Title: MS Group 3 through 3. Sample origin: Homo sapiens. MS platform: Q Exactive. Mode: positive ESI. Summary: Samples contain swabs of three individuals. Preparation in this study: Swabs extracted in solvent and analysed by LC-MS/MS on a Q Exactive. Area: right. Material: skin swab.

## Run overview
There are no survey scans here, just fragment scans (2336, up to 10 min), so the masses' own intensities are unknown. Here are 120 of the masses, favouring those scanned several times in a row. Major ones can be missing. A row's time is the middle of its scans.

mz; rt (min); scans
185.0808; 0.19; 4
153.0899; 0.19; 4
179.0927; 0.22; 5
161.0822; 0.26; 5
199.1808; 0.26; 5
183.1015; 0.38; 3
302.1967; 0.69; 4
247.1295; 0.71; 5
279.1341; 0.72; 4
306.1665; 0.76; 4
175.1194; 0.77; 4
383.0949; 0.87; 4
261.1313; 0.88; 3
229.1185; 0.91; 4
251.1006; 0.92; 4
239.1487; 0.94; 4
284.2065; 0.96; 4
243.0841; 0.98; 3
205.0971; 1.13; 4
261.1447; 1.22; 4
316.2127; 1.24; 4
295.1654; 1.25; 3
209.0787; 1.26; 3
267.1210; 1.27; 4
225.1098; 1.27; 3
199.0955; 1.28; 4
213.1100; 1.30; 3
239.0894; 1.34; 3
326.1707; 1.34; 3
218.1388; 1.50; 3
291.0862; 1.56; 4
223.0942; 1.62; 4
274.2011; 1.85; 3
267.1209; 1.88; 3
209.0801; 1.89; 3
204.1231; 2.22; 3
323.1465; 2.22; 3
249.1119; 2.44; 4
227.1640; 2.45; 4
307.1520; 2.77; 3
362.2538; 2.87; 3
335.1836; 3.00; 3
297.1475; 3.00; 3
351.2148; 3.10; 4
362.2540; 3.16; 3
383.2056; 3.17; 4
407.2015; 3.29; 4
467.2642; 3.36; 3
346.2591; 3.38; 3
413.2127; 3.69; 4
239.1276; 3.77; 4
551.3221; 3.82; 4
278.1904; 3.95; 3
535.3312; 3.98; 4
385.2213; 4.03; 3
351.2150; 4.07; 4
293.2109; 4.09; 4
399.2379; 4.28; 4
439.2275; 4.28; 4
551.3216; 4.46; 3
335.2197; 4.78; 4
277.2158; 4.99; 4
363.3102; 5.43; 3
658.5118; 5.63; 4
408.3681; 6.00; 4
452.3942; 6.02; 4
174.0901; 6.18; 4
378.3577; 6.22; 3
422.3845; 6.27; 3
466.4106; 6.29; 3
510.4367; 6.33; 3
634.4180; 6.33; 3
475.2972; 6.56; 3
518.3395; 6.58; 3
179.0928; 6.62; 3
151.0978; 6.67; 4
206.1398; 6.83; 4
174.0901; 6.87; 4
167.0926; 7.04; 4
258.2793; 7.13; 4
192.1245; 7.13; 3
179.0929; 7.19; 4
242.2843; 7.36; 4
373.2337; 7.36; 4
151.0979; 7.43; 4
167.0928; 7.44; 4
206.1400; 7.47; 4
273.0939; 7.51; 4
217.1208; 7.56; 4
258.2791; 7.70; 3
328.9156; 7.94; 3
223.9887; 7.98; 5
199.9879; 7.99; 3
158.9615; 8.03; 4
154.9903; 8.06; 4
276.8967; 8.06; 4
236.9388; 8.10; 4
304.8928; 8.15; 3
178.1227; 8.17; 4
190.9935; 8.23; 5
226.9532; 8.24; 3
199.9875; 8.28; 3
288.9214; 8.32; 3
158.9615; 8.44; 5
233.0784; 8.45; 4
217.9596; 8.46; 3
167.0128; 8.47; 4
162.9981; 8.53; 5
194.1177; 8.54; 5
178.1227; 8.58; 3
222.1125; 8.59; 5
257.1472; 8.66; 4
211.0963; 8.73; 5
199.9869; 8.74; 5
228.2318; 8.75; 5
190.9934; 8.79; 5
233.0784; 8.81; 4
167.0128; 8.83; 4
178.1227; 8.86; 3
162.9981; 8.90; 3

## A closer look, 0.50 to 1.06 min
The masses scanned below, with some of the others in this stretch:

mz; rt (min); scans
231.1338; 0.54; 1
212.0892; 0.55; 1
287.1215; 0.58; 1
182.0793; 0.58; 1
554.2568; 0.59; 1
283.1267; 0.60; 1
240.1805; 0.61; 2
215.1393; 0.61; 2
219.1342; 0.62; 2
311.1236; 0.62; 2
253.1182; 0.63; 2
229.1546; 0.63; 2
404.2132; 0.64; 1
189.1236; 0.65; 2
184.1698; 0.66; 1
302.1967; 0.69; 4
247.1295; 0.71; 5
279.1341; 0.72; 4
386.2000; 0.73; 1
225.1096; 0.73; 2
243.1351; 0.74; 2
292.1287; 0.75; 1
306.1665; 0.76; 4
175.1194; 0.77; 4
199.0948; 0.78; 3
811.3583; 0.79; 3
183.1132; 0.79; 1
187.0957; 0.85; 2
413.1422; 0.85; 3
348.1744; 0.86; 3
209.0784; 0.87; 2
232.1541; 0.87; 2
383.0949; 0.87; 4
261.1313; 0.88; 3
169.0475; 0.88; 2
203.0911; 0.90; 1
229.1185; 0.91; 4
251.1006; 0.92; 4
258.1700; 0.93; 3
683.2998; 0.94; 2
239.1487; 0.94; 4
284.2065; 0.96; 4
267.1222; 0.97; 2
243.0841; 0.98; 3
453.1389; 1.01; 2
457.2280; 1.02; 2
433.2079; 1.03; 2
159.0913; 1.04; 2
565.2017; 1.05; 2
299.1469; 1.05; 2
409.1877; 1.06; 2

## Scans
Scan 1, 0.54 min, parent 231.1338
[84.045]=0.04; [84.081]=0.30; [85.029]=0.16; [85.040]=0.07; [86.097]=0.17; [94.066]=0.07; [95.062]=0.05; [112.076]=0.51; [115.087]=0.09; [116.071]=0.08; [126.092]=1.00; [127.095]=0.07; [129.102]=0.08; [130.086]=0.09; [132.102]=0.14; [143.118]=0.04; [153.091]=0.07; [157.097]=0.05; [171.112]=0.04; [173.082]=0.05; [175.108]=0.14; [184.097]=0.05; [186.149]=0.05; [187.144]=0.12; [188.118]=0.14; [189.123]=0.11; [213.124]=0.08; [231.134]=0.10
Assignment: Tentatively N,N'-Diacetyl-lysine, CC(=O)NCCCCC(NC(C)=O)C(=O)O or a related isomer (C10H18N2O4, [M+H]+). Likely class: Carboxylic acids and derivatives.
Fragment ions:
  84.045 = C4H6NO+
  84.081 = C5H10N+
  85.029 = C4H5O2+
  85.040 = C3H5N2O+
  86.097 = C5H12N+
  94.066 = C6H8N+
  112.076 = C6H10NO+
  115.087 = C5H11N2O+
  116.071 = C5H10NO2+
  126.092 = C7H12NO+
  129.102 = C6H13N2O+
  130.086 = C6H12NO2+
  132.102 = C6H14NO2+ loss of C4H5NO2
  143.118 = C7H15N2O+ loss of C3H4O3
  153.091 = C9H13O2+ loss of CH6N2O2
  157.097 = C7H13N2O2+ loss of C3H6O2
  171.112 = C8H15N2O2+ loss of C2H4O2
  175.108 = C7H15N2O3+ loss of C3H4O
  184.097 = C9H14NO3+ loss of CH5NO
  187.144 = C9H19N2O2+ loss of CO2
  189.123 = C8H17N2O3+ loss of C2H2O
  213.124 = C10H17N2O3+ loss of H2O
  231.134 = precursor
Structure candidates for C10H18N2O4 [M+H]+, most likely first:
  N,N'-Diacetyl-lysine, CC(=O)NCCCCC(NC(C)=O)C(=O)O, p=0.35
  something else, p=0.65

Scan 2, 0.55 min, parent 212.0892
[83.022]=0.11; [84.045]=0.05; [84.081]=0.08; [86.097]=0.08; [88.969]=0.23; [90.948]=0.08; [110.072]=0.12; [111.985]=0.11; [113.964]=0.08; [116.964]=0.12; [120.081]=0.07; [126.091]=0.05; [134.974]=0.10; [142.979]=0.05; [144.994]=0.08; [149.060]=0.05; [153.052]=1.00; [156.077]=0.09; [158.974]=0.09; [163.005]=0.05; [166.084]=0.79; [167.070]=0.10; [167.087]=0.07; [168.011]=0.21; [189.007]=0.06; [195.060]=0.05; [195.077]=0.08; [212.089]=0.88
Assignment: Likely formula C8H15NO4 ([M+Na]+, ion C8H15NNaO4+).
Fragment ions:
  84.045 = C4H6NO+
  84.081 = C5H10N+
  86.097 = C5H12N+
  120.081 = C8H10N+
  126.091 = C7H12NO+ loss of CH3NaO3
  153.052 = C6H10NaO3+ loss of C2H5NO
  166.084 = C7H13NNaO2+ loss of CH2O2
  212.089 = precursor

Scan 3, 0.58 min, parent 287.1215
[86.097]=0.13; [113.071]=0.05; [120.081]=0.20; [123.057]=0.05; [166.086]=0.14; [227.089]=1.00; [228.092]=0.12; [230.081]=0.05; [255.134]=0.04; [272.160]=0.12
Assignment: Ion formula probably C10H20N2NaO6+. This ion alone may not settle the call.
Fragment ions:
  86.097 = C5H12N+
  113.071 = C5H9N2O+
  120.081 = C8H10N+
  166.086 = C9H12NO2+
  227.089 = C9H16NaO5+ loss of CH4N2O

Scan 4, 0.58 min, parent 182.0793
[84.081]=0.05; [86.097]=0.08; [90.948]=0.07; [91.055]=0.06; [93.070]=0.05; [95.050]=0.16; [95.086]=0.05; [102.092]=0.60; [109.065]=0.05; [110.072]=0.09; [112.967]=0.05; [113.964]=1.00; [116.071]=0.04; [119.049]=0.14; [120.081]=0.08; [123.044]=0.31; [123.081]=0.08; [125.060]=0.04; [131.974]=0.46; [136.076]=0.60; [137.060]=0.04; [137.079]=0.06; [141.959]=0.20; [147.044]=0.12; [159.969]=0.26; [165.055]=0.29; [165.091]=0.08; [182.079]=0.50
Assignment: Fragments with one fitting formula: 102.092 C5H12NO+, 86.097 C5H12N+.

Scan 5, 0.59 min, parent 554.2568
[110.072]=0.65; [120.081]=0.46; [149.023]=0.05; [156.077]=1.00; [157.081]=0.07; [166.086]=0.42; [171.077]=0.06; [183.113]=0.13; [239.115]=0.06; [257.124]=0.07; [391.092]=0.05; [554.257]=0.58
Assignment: Fragments with one fitting formula: 171.077 C7H11N2O3+, 156.077 C6H10N3O2+, 120.081 C8H10N+.

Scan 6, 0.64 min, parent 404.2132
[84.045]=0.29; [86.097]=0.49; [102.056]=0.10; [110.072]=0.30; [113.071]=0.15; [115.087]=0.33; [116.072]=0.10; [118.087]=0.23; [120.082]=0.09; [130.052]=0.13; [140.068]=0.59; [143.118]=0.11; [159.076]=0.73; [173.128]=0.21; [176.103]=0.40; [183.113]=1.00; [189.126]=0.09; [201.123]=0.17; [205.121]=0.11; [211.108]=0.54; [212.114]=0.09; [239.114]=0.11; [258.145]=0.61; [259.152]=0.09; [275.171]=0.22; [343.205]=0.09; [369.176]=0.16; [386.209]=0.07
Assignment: Tentatively CC(C)C(NC(=O)C(N)CCC(=O)O)C(=O)NC(CCCNC(N)=O)C(=O)O or a related isomer (C16H29N5O7, [M+H]+).
Fragment ions:
  84.045 = C4H6NO+
  86.097 = C5H12N+
  110.072 = C5H8N3+
  113.071 = C5H9N2O+
  115.087 = C5H11N2O+
  118.087 = C5H12NO2+
  143.118 = C7H15N2O+
  159.076 = C6H11N2O3+
  173.128 = C8H17N2O2+
  176.103 = C6H14N3O3+
  183.113 = C9H15N2O2+
  201.123 = C9H17N2O3+
  205.121 = C11H15N3O+•
  211.108 = C10H15N2O3+
  212.114 = C8H14N5O2+
  258.145 = C11H20N3O4+
  275.171 = C11H23N4O4+
  369.176 = C16H25N4O6+ loss of H2O + NH3

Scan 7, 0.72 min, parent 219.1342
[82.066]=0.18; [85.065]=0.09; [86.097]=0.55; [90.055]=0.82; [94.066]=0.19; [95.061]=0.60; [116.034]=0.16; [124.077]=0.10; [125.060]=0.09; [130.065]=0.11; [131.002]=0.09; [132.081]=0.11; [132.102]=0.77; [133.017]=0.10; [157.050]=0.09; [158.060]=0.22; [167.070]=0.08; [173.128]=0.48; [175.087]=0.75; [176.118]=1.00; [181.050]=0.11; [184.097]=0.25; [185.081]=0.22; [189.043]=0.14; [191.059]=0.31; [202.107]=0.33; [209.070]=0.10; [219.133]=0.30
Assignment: Likely formula C9H18N2O4 ([M+H]+, ion C9H19N2O4+).
Fragment ions:
  82.066 = C5H8N+
  85.065 = C5H9O+
  86.097 = C5H12N+
  90.055 = C3H8NO2+
  94.066 = C6H8N+
  95.061 = C5H7N2+
  116.034 = C4H6NO3+
  125.060 = C7H9O2+
  130.065 = C9H8N+
  132.102 = C6H14NO2+ loss of C3H5NO2
  173.128 = C8H17N2O2+ loss of CH2O2
  184.097 = C9H14NO3+ loss of H2O + NH3
  202.107 = C9H16NO4+ loss of NH3
  219.133 = precursor

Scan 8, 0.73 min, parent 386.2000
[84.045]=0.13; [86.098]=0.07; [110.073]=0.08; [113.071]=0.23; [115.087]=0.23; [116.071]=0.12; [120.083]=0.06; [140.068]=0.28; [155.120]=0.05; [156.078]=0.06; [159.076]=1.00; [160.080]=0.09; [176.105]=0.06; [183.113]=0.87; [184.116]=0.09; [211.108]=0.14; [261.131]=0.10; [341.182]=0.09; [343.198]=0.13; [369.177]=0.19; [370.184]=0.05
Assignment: Fragments with one fitting formula: 159.076 C6H11N2O3+, 116.071 C5H10NO2+, 115.087 C5H11N2O+, 113.071 C5H9N2O+, 84.045 C4H6NO+.

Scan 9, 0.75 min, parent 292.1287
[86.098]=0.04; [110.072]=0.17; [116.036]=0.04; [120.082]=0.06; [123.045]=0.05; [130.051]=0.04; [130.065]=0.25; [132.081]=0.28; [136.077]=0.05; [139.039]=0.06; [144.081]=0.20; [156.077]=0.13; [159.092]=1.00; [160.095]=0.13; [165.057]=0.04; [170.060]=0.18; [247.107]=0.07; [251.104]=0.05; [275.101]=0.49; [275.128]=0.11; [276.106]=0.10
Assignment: Tentatively Trp-Ser, NC(Cc1c[nH]c2ccccc12)C(=O)NC(CO)C(=O)O or a related isomer (C14H17N3O4, [M+H]+).
Fragment ions:
  110.072 = C5H8N3+
  130.051 = C5H8NO3+
  130.065 = C9H8N+
  132.081 = C9H10N+
  139.039 = C7H7O3+
  144.081 = C10H10N+
  156.077 = C6H10N3O2+
  159.092 = C10H11N2+
  170.060 = C11H8NO+
  247.107 = C13H15N2O3+ loss of CH3NO

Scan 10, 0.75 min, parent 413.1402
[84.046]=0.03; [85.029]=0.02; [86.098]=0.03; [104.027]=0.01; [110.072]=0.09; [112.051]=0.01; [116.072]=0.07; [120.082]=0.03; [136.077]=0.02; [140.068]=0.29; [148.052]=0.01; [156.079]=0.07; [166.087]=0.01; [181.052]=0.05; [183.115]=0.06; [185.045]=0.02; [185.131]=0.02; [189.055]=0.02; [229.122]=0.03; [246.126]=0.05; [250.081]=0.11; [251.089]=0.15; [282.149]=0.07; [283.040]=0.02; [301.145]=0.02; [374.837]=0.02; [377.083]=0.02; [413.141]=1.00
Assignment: Likely formula C17H26O10 ([M+Na]+, ion C17H26NaO10+). This scan alone may not settle the call.
Fragment ions:
  85.029 = C4H5O2+
  185.045 = C8H9O5+
  189.055 = C11H9O3+
  229.122 = C15H17O2+
  246.126 = C15H18O3+•
  250.081 = C11H15NaO5+•
  251.089 = C11H16NaO5+
  413.141 = precursor
Structure candidates for C17H26O10 [M+Na]+, most likely first:
  COc1cc(CC(O)CO)cc(OC)c1OC1OC(CO)C(O)C(O)C1O, p=0.21
  something else, p=0.79

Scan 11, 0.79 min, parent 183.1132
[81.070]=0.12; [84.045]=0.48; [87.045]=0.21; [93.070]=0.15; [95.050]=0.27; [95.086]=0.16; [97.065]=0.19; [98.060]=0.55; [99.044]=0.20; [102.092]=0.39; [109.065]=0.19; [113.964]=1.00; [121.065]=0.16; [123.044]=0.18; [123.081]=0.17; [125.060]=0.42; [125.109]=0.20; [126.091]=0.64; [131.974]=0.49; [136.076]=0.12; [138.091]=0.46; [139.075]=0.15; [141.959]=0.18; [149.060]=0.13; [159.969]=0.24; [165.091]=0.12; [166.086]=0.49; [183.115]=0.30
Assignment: Precursor loses NH3 to 166.086, CH3NO to 138.091. Fragments with one fitting formula: 136.076 C8H10NO+, 126.091 C7H12NO+, 125.060 C7H9O2+, 123.044 C7H7O2+, 121.065 C8H9O+, 109.065 C7H9O+, 102.092 C5H12NO+, 99.044 C5H7O2+, 98.060 C5H8NO+, 97.065 C6H9O+, 95.086 C7H11+, 95.050 C6H7O+, 93.070 C7H9+, 87.045 C4H7O2+, 84.045 C4H6NO+, 81.070 C6H9+.

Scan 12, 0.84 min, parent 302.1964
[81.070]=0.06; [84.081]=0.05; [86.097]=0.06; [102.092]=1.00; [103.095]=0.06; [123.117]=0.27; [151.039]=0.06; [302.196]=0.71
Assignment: [M+H]+ of C15H27NO5; best candidate, uncertain: CC1(C)CC(OC(=O)CCC(=O)O)CC(C)(C)N1CCO.
Fragment ions:
  81.070 = C6H9+
  84.081 = C5H10N+
  86.097 = C5H12N+
  102.092 = C5H12NO+
  123.117 = C9H15+
  151.039 = C8H7O3+
  302.196 = precursor
Structure candidates for C15H27NO5 [M+H]+, most likely first:
  CC1(C)CC(OC(=O)CCC(=O)O)CC(C)(C)N1CCO, p=0.64
  CC1(C)CC(O)CC(C)(C)N1CCOC(=O)CCC(=O)O, p=0.05
  CCON1C(C)(C)CC(OC(=O)CCC(=O)O)CC1(C)C, p=0.04
  CC(O)N1C(C)(C)CC(OC(=O)CCC(=O)O)CC1(C)C, p=0.03
  something else, p=0.24

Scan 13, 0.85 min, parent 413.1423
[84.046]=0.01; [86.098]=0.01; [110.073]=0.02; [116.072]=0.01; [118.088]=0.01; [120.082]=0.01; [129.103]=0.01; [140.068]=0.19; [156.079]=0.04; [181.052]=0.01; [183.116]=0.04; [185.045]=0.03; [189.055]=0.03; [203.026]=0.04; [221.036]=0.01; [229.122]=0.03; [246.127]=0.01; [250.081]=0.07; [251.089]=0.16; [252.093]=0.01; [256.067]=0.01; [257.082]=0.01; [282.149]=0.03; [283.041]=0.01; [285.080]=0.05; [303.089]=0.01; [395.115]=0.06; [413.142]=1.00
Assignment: Likely formula C17H26O10 ([M+Na]+, ion C17H26NaO10+).

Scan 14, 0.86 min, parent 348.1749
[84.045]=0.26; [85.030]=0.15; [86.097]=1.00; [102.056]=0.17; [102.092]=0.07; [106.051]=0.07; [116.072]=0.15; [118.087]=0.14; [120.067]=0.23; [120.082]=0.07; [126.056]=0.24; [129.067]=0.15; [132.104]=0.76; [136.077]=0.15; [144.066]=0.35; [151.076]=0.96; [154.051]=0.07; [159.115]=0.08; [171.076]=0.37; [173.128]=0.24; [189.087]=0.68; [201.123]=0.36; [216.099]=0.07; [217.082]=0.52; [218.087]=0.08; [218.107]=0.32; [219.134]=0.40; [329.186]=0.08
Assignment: Fragments with one fitting formula: 171.076 C7H11N2O3+, 144.066 C6H10NO3+, 86.097 C5H12N+, 84.045 C4H6NO+.

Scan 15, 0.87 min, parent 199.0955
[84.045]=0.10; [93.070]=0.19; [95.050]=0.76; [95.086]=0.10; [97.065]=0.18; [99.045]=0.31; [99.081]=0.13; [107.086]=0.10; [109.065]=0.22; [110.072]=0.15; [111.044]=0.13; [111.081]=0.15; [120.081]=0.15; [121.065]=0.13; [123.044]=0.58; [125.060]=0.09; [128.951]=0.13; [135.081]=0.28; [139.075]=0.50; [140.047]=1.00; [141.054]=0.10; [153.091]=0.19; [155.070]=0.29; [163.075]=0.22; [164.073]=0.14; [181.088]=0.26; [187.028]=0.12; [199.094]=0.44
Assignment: Precursor loses 2 H2O to 163.075, CH2O2 to 153.091, C2H4O2 to 139.075, CH2O2 + H2O to 135.081. Fragments with one fitting formula: 135.081 C9H11O+, 125.060 C7H9O2+, 123.044 C7H7O2+, 121.065 C8H9O+, 120.081 C8H10N+, 111.081 C7H11O+, 111.044 C6H7O2+, 109.065 C7H9O+, 107.086 C8H11+, 99.081 C6H11O+, 99.045 C5H7O2+, 97.065 C6H9O+, 95.086 C7H11+, 95.050 C6H7O+, 93.070 C7H9+.

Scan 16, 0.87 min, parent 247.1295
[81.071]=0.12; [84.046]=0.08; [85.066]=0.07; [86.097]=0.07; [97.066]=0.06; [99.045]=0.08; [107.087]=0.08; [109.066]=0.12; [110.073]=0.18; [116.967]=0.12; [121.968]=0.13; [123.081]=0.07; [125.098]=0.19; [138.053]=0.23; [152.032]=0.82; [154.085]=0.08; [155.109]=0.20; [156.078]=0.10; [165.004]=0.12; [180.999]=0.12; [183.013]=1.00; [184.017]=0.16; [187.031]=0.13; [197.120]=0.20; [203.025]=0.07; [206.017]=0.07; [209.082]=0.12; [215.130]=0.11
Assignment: Ion formula C10H19N2O5+; adduct and structure open. This scan alone may not settle the call. Some main peaks are unassigned, so the spectrum may be mixed.

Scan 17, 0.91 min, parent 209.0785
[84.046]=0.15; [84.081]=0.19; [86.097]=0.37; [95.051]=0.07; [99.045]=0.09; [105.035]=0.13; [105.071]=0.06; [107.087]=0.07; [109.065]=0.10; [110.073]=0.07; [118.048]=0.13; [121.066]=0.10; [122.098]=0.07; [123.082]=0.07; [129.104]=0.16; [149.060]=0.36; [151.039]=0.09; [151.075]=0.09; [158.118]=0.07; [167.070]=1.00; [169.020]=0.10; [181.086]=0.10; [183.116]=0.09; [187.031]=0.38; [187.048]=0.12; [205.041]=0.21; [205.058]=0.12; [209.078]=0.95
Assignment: Fragments with one fitting formula: 109.065 C7H9O+, 99.045 C5H7O2+.

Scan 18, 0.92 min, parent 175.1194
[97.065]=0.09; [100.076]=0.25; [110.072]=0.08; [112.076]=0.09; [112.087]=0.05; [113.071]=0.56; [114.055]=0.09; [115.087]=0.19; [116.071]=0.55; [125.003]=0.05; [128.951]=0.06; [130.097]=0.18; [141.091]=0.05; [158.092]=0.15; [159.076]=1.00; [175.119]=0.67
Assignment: Ion formula C6H15N4O2+; adduct and structure open.
Fragment ions:
  100.076 = C5H10NO+ loss of CH5N3O
  110.072 = C5H8N3+
  112.087 = C5H10N3+ loss of CH5NO2
  113.071 = C5H9N2O+ loss of CH6N2O
  114.055 = C5H8NO2+ loss of CH7N3
  115.087 = C5H11N2O+ loss of CH4N2O
  116.071 = C5H10NO2+ loss of CH5N3
  130.097 = C5H12N3O+ loss of CH3NO
  158.092 = C6H12N3O2+ loss of NH3
  175.119 = precursor

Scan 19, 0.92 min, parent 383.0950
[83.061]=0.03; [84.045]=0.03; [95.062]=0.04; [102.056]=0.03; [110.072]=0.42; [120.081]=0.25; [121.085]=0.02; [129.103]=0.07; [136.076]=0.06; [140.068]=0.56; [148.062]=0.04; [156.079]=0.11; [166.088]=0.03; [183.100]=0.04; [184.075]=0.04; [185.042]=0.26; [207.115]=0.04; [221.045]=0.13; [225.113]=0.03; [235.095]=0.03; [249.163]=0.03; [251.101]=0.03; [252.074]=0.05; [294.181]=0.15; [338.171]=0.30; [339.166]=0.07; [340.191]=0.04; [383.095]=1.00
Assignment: Fragments with one fitting formula: 136.076 C8H10NO+, 129.103 C6H13N2O+, 120.081 C8H10N+.

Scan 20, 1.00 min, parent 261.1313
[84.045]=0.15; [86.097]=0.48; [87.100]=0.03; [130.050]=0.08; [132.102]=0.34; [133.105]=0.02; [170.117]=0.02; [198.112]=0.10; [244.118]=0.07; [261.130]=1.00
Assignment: Fragments with one fitting formula: 86.097 C5H12N+, 84.045 C4H6NO+.

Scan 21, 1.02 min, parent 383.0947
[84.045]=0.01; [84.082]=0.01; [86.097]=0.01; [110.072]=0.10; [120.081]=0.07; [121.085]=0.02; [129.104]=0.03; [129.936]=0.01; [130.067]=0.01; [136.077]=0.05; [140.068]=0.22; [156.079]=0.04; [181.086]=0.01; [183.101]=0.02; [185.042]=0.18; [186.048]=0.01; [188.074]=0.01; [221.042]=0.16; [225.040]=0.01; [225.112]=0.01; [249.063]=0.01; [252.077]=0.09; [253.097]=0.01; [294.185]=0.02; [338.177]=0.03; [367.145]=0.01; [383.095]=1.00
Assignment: Precursor loses C6H10O5 to 221.042. Fragments with one fitting formula: 120.081 C8H10N+, 84.045 C4H6NO+.

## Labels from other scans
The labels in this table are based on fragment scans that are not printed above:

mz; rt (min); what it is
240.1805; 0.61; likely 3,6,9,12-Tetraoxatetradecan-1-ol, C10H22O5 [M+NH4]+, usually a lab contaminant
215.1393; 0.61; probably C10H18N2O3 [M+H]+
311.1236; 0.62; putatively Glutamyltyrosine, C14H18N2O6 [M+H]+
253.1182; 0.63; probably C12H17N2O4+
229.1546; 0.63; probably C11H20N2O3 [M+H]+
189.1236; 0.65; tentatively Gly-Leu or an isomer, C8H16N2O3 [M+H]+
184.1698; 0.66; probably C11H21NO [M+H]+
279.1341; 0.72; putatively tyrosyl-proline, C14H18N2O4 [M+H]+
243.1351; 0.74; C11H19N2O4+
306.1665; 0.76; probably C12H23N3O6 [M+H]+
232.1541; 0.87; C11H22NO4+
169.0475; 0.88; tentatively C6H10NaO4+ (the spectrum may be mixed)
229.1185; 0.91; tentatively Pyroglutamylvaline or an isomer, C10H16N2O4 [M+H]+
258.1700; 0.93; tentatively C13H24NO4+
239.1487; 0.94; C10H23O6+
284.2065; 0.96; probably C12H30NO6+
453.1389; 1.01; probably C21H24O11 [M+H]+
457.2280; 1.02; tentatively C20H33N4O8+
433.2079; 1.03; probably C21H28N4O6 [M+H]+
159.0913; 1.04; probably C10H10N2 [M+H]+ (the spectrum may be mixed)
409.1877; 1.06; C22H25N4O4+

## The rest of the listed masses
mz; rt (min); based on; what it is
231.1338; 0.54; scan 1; tentatively N,N'-Diacetyl-lysine or an isomer, C10H18N2O4 [M+H]+
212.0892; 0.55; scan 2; probably C8H15NO4 [M+Na]+
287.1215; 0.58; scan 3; tentatively C10H20N2NaO6+
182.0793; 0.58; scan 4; unlabelled
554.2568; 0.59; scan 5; unlabelled
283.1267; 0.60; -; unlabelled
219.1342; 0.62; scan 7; probably C9H18N2O4 [M+H]+
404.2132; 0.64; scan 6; tentatively CC(C)C(NC(=O)C(N)CCC(=O)O)C(=O)NC(CCCNC(N)=O)C(=O)O or an isomer, C16H29N5O7 [M+H]+
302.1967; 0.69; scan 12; tentatively CC1(C)CC(OC(=O)CCC(=O)O)CC(C)(C)N1CCO, C15H27NO5 [M+H]+, usually a lab contaminant
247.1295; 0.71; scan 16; probably C10H19N2O5+ (the spectrum may be mixed)
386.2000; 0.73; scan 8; unlabelled
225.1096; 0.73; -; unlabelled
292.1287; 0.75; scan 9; tentatively Trp-Ser or an isomer, C14H17N3O4 [M+H]+
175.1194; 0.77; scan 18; C6H15N4O2+
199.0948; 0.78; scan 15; unlabelled
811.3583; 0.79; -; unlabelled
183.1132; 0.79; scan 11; unlabelled
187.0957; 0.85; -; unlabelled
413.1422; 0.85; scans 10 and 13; probably C17H26O10 [M+Na]+
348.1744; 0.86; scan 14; unlabelled
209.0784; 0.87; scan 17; unlabelled
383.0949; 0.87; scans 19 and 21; unlabelled
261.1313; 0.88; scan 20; unlabelled
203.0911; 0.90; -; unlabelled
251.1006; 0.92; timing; probably [M+Na]+ of the molecule that gives 229.1185 (tentatively Pyroglutamylvaline or an isomer)
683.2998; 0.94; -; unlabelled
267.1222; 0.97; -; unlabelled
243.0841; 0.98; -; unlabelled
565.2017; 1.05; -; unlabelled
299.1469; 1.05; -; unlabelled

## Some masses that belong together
- At 0.91 min, 2 masses probably come from one molecule, tentatively Pyroglutamylvaline or an isomer (C10H16N2O4): 229.1185 [M+H]+ and 251.1006 [M+Na]+.